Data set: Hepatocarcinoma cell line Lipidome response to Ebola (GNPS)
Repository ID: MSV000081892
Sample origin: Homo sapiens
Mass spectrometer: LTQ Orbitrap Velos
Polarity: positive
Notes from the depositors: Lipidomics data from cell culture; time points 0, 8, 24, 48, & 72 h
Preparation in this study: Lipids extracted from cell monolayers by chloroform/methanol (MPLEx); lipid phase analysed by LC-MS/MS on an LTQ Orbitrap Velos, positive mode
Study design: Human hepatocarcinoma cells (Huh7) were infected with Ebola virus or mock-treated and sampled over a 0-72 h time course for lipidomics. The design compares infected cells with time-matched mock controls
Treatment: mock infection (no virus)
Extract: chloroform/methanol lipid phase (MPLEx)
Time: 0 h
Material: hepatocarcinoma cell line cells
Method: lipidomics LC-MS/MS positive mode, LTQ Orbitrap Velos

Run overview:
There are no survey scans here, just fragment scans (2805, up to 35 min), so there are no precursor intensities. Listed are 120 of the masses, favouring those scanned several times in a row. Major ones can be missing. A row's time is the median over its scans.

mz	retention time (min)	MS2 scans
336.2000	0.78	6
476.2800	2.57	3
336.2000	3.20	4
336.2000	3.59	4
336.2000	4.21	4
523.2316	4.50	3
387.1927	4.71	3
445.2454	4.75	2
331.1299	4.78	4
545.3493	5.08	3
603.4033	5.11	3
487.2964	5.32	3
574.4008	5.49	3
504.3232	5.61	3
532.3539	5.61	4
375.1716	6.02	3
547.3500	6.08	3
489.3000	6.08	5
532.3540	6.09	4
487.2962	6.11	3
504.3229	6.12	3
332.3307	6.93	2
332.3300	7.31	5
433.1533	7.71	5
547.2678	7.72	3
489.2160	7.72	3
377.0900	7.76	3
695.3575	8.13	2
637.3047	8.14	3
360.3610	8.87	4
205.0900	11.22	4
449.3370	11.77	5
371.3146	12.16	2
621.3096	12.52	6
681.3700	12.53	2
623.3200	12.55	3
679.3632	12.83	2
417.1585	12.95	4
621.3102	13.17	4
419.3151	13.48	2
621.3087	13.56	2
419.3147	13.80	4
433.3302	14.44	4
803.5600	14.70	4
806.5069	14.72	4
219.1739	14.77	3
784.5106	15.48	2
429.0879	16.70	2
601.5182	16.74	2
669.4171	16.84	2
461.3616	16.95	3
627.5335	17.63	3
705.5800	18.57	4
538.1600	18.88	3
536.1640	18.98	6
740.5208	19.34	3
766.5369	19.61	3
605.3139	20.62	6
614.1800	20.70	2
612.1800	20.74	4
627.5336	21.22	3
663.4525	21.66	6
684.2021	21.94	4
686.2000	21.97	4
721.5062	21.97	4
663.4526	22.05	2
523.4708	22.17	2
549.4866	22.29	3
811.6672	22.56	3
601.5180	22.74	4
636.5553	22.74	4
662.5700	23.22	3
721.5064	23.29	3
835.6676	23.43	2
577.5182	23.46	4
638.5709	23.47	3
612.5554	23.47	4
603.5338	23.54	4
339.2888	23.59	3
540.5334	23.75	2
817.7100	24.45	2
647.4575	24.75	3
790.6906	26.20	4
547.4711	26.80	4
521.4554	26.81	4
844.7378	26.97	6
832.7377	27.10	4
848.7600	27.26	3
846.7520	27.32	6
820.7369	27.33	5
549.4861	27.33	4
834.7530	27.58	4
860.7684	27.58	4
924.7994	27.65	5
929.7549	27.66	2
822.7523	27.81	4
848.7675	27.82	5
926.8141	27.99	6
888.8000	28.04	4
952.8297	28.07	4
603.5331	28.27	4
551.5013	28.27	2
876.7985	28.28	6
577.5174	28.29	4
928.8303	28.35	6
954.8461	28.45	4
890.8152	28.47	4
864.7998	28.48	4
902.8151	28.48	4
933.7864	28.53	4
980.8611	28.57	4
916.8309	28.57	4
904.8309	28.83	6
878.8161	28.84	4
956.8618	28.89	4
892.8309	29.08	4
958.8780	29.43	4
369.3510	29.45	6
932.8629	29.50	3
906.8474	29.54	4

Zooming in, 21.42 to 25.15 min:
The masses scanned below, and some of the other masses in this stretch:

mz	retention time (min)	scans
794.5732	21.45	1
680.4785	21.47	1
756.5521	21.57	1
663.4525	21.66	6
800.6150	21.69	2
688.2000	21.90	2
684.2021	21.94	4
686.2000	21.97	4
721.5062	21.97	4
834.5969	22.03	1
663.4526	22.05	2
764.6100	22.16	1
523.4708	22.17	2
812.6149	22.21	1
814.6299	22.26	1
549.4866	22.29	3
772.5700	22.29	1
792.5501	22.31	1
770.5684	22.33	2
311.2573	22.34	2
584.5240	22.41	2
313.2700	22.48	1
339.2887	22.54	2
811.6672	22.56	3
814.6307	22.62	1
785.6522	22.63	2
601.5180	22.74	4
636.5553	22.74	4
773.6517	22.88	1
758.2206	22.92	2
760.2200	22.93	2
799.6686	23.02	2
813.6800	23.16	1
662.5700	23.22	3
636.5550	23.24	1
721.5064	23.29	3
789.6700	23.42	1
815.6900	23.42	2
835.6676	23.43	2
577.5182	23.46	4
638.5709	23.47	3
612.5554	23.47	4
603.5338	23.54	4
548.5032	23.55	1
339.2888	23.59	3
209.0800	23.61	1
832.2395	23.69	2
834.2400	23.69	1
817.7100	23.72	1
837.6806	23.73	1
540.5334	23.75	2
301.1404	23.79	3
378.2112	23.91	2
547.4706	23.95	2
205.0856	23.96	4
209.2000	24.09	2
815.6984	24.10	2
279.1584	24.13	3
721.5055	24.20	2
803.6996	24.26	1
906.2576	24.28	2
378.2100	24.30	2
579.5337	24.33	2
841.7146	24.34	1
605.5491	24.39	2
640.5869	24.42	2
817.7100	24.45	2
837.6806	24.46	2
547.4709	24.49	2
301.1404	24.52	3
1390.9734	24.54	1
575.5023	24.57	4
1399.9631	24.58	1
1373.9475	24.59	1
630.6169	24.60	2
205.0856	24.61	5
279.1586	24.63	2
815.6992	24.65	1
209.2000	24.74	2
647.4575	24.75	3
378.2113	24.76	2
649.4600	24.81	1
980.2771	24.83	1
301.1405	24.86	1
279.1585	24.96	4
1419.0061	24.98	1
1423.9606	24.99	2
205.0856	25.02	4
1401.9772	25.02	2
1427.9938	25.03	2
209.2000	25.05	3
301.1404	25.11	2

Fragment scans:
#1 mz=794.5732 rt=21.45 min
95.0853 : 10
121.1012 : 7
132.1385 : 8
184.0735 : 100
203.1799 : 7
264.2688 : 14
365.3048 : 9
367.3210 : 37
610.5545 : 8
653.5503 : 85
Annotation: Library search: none. No formula scored well. Low-mass fragments fit 132.1385 C7H18NO+, 121.1012 C9H13+, 95.0853 C7H11+.

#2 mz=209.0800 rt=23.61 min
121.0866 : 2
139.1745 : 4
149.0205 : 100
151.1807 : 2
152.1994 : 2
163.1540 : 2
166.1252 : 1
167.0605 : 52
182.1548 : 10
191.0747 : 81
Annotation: Tentative composition C11H13O4+. Much of the strong signal is not assigned to this ion.

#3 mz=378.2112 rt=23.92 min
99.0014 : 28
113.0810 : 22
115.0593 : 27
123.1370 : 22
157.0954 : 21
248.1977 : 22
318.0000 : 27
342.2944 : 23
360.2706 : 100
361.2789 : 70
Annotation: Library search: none. No formula scored well.

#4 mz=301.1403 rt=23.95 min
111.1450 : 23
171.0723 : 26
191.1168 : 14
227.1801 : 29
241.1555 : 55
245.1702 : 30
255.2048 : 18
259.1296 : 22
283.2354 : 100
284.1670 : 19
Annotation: Tentative composition C16H22NaO4+.

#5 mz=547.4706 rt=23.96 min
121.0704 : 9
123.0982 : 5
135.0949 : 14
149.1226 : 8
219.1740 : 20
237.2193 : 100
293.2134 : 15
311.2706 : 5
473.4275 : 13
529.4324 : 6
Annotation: Tentative composition C35H63O4+. This scan alone may not settle the call.

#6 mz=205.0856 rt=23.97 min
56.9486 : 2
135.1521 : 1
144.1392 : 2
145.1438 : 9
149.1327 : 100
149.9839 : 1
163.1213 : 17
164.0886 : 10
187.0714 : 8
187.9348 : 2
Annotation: Tentative composition C12H13O3+. This scan alone may not settle the call. Much of the strong signal is not assigned to this ion.

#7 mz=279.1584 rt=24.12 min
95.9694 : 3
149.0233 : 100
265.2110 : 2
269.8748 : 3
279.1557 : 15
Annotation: Ion C16H23O4+, likely [M+H]+ of C16H22O4; structure open.
Candidates for C16H22O4 [M+H]+, with the chance of each:
  Dibutyl phthalate, CCCCOC(=O)c1ccccc1C(=O)OCCCC, p=0.27
  Octyl hydrogen phthalate, CCCCCCCCOC(=O)c1ccccc1C(=O)O, p=0.08
  Diisobutyl phthalate, CC(C)COC(=O)c1ccccc1C(=O)OCC(C)C, p=0.07
  none of these, p=0.58
Fragment ions:
  149.0233 C8H5O3+

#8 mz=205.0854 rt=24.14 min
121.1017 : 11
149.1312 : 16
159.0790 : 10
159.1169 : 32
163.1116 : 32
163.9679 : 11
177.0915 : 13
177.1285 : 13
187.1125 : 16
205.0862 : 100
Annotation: Composition C12H13O3+; not identified further. This scan alone may not settle the call.

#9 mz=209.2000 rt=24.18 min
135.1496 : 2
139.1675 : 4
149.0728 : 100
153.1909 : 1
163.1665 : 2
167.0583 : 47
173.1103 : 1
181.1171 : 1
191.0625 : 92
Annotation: Tentative composition C13H25N2+. This scan alone may not settle the call. Much of the strong signal is not assigned to this ion.

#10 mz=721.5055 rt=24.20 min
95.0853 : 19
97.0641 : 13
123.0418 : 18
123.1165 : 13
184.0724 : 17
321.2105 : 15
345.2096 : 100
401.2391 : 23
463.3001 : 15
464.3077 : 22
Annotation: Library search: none. No formula scored well. Low-mass fragments fit 123.1165 C9H15+, 95.0853 C7H11+.

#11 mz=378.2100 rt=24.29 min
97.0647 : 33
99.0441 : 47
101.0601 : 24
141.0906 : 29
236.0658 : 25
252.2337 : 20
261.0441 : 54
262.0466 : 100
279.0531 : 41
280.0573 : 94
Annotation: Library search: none. No formula scored well. Low-mass fragments fit 141.0906 C8H13O2+, 101.0601 C5H9O2+, 99.0441 C5H7O2+, 97.0647 C6H9O+.

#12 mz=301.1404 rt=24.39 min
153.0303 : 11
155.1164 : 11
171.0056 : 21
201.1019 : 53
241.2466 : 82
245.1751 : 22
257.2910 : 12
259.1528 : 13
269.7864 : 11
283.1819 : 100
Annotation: Composition C16H22NaO4+; not identified further. Another ion of the same compound would help confirm this.

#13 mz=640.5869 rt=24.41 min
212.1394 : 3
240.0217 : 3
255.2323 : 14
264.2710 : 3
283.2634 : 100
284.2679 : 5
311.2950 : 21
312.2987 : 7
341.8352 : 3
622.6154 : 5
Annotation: Tentative composition C39H78NO5+.
Fragment ions:
  311.2950 C20H39O2+
  283.2634 C18H35O2+
  255.2323 C16H31O2+

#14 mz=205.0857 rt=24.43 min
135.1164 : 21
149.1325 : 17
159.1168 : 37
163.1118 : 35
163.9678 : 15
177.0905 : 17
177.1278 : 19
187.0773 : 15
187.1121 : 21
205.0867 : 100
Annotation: Tentative composition C12H13O3+. This scan alone may not settle the call.

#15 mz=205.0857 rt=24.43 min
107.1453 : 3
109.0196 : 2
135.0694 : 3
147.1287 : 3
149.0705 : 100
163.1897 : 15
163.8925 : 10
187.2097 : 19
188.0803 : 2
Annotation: Tentative composition C12H13O3+. This scan alone may not settle the call. Much of the strong signal is not assigned to this ion.

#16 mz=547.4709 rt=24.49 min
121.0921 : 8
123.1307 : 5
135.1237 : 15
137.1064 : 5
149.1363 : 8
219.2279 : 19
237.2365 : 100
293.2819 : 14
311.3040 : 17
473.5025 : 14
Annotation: Tentative composition C35H63O4+. This scan alone may not settle the call. Much of the strong signal is not assigned to this ion.

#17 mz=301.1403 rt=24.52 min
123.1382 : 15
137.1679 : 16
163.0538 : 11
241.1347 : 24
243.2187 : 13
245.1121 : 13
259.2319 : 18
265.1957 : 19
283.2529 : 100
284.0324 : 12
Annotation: Composition C16H22NaO4+; not identified further. Another ion of the same compound would help confirm this.

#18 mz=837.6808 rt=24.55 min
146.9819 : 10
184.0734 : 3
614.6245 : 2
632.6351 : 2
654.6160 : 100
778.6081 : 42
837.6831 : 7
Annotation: Likely the lipid SM 42:1;O2 (C47H95N2O6P, [M+Na]+).
Fragment ions:
  837.6831 precursor
  778.6081 C44H86NNaO6P+ (C3H9N lost)
  146.9819 C2H5NaO4P+

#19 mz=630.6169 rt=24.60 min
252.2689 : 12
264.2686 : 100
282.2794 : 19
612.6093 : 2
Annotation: A weak lead: Cer 42:2;O2, C42H81NO3, [M+H-H2O]+.
Fragment ions:
  282.2794 C18H36NO+
  264.2686 C18H34N+
  252.2689 C17H34N+

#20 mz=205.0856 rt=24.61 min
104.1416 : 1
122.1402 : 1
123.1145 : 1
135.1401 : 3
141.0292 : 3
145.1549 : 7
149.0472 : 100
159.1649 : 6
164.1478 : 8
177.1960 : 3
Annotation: Tentative composition C12H13O3+. This scan alone may not settle the call. Much of the strong signal is not assigned to this ion.

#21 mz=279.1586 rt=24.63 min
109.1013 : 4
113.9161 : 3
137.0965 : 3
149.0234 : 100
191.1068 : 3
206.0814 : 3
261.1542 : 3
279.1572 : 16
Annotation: [M+H]+ of C16H22O4; a weak lead is Dibutyl phthalate, CCCCOC(=O)c1ccccc1C(=O)OCCCC or something close to it.
Fragment ions:
  279.1572 precursor
  149.0234 C8H5O3+

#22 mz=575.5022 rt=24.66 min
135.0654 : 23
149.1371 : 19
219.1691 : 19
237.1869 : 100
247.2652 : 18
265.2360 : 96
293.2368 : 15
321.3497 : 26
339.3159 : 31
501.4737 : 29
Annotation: Tentative composition C37H67O4+.

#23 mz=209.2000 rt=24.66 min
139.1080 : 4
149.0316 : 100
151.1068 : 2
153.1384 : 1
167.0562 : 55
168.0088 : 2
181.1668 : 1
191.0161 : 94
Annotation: Tentative composition C13H25N2+. This scan alone may not settle the call. Much of the strong signal is not assigned to this ion.

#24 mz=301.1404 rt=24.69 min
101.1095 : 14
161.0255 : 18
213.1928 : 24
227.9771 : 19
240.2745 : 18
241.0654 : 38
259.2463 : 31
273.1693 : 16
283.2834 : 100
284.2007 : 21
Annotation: Composition C16H22NaO4+; not identified further. Another ion of the same compound would help confirm this.

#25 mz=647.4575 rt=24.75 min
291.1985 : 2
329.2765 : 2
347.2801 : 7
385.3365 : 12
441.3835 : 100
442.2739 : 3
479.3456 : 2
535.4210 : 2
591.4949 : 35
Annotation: Composition C42H64O3P+; not identified further. This scan alone may not settle the call.

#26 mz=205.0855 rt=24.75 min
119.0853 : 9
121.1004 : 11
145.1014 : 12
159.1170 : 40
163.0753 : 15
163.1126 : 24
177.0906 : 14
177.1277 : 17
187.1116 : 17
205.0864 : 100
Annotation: Tentative composition C12H13O3+. This scan alone may not settle the call.

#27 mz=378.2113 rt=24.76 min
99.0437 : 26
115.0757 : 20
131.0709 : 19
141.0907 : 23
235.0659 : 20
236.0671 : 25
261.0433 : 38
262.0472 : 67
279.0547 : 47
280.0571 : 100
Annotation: Tentative composition C17H32NO8+. The call may need more than this one scan.

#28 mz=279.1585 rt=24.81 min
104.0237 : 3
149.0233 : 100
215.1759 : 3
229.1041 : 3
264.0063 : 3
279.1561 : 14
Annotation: Ion C16H23O4+, likely [M+H]+ of C16H22O4; structure open.
Candidates for C16H22O4 [M+H]+, with the chance of each:
  Dibutyl phthalate, CCCCOC(=O)c1ccccc1C(=O)OCCCC, p=0.27
  Diisobutyl phthalate, CC(C)COC(=O)c1ccccc1C(=O)OCC(C)C, p=0.08
  Octyl hydrogen phthalate, CCCCCCCCOC(=O)c1ccccc1C(=O)O, p=0.07
  2-Methyl butyl propyl phthalate, CCCOC(=O)c1ccccc1C(=O)OCC(C)CC, p=0.03
  none of these, p=0.55
Fragment ions:
  279.1561 precursor
  149.0233 C8H5O3+

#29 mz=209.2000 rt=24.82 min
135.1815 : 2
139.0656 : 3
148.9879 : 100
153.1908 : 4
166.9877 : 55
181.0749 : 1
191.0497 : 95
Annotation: Tentative composition C13H25N2+. This scan alone may not settle the call. Much of the strong signal is not assigned to this ion.

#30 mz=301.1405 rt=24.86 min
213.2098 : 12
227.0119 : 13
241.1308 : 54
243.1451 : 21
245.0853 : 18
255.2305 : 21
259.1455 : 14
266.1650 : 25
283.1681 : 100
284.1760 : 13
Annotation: Tentative composition C16H22NaO4+.

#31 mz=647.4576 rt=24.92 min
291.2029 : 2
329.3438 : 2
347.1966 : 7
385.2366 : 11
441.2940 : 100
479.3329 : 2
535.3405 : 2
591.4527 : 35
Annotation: Tentative composition C42H64O3P+. This scan alone may not settle the call.

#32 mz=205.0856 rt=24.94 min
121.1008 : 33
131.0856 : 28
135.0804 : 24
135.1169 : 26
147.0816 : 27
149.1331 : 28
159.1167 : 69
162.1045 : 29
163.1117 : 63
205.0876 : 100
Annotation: Tentative composition C12H13O3+. The call may need more than this one scan.

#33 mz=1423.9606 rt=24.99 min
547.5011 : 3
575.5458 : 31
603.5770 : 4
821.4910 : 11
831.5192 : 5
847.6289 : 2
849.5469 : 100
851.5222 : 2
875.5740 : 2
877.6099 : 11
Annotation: Tentative composition C77H142NaO17P2+. This scan alone may not settle the call. Much of the strong signal is not assigned to this ion.

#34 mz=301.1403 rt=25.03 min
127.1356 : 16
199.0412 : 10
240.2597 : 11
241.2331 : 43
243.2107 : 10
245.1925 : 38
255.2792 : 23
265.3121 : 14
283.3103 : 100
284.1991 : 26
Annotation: Tentative composition C16H22NaO4+. This scan alone may not settle the call.

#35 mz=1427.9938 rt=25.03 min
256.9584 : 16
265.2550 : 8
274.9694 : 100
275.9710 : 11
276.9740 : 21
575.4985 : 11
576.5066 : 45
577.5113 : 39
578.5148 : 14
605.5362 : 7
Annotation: Tentative composition C79H145O17P2+. The call may need more than this one scan.

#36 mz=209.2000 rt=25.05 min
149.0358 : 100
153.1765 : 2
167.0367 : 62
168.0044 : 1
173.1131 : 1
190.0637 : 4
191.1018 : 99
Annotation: Composition C13H25N2+; not identified further. This scan alone may not settle the call. Much of the strong signal is not assigned to this ion.

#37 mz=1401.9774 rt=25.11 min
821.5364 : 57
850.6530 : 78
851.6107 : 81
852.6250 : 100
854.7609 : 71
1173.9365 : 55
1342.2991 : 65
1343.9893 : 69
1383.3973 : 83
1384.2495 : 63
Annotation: Tentative composition C77H143O17P2+. Another ion of the same compound would help confirm this.

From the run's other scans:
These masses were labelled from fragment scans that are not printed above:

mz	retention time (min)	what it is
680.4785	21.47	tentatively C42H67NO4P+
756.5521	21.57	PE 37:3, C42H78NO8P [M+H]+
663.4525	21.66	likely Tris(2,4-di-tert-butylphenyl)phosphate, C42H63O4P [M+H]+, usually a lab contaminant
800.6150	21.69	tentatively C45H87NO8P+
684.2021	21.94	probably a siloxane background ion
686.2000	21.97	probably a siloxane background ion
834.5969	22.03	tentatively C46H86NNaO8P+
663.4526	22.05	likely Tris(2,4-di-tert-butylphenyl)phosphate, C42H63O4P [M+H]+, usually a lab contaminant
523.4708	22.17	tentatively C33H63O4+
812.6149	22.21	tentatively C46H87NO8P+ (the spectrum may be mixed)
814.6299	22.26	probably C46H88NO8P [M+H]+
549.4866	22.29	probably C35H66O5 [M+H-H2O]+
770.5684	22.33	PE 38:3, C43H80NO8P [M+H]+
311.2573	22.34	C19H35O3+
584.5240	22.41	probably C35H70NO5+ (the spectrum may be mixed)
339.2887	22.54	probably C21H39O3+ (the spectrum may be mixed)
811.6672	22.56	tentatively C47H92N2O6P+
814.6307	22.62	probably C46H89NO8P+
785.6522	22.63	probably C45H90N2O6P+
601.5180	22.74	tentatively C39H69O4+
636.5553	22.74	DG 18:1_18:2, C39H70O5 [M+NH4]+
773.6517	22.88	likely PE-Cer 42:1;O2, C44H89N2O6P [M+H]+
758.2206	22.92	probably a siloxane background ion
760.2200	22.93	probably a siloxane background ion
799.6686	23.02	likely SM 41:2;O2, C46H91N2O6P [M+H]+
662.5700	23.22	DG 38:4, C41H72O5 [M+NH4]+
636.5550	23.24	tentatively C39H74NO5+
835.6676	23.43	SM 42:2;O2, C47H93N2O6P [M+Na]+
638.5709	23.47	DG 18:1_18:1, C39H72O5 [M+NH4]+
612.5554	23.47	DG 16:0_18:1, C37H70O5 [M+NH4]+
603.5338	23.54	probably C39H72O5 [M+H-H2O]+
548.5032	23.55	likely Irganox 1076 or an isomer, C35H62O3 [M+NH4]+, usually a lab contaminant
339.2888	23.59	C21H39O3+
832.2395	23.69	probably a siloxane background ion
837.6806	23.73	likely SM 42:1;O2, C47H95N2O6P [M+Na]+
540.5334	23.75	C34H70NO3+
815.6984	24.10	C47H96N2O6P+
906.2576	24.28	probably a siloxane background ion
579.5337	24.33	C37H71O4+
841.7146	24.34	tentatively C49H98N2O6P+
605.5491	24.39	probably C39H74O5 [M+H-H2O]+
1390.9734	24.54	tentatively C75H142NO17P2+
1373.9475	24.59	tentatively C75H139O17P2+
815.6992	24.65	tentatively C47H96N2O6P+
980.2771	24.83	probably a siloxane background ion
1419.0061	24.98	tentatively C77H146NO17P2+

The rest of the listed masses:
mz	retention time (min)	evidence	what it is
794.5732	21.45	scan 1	unassigned
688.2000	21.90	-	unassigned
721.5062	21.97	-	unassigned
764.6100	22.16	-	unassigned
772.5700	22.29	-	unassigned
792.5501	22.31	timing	probably [M+Na]+ of the molecule that gives 770.5684 (PE 38:3)
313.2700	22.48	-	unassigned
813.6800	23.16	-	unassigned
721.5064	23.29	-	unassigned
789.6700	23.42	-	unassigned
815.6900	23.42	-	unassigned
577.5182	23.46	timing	probably [M+H-H2O]+ of the molecule that gives 612.5554 (DG 16:0_18:1)
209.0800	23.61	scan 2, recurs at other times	tentatively C11H13O4+ (the spectrum may be mixed) (perhaps background, or a peak's tail)
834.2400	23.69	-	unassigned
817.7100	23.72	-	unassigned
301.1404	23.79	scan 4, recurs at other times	tentatively C16H22NaO4+ (perhaps background, or a peak's tail)
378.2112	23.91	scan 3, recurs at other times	unassigned (perhaps background, or a peak's tail)
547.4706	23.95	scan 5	tentatively C35H63O4+
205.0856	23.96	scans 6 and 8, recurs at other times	tentatively C12H13O3+ (the spectrum may be mixed) (perhaps background, or a peak's tail)
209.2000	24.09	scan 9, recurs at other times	tentatively C13H25N2+ (the spectrum may be mixed) (perhaps background, or a peak's tail)
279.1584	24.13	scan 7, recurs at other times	probably C16H22O4 [M+H]+ (perhaps background, or a peak's tail)
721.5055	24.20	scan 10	unassigned
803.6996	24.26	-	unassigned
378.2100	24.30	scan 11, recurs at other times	unassigned (perhaps background, or a peak's tail)
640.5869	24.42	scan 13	tentatively C39H78NO5+
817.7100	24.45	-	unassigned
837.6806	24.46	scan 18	likely SM 42:1;O2, C47H95N2O6P [M+Na]+
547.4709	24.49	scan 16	tentatively C35H63O4+ (the spectrum may be mixed)
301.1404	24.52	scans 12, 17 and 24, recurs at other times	probably C16H22NaO4+ (perhaps background, or a peak's tail)
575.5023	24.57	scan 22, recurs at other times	tentatively C37H67O4+ (perhaps background, or a peak's tail)
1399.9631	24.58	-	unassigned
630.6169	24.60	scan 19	tentatively Cer 42:2;O2, C42H81NO3 [M+H-H2O]+
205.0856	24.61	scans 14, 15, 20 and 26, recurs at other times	tentatively C12H13O3+ (perhaps background, or a peak's tail)
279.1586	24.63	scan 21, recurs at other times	tentatively Dibutyl phthalate or an isomer, C16H22O4 [M+H]+, usually a lab contaminant (perhaps background, or a peak's tail)
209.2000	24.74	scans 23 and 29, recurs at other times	tentatively C13H25N2+ (the spectrum may be mixed) (perhaps background, or a peak's tail)
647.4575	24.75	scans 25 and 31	probably C42H64O3P+
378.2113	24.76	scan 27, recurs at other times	tentatively C17H32NO8+ (perhaps background, or a peak's tail)
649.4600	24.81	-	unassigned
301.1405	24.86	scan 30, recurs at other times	tentatively C16H22NaO4+ (perhaps background, or a peak's tail)
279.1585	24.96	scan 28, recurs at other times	probably C16H22O4 [M+H]+ (perhaps background, or a peak's tail)
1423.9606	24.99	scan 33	tentatively C77H142NaO17P2+ (the spectrum may be mixed)
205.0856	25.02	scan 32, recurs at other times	tentatively C12H13O3+ (perhaps background, or a peak's tail)
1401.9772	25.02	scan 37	tentatively C77H143O17P2+
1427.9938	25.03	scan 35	tentatively C79H145O17P2+
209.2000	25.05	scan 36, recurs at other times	probably C13H25N2+ (the spectrum may be mixed) (perhaps background, or a peak's tail)
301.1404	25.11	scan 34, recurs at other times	tentatively C16H22NaO4+ (perhaps background, or a peak's tail)

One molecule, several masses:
- At 22.33 min, 2 masses probably come from one molecule, PE 38:3 (C43H80NO8P): 770.5684 [M+H]+ and 792.5501 [M+Na]+.
- At 23.47 min, 2 masses probably come from one molecule, DG 16:0_18:1 (C37H70O5): 612.5554 [M+NH4]+ and 577.5182 [M+H-H2O]+.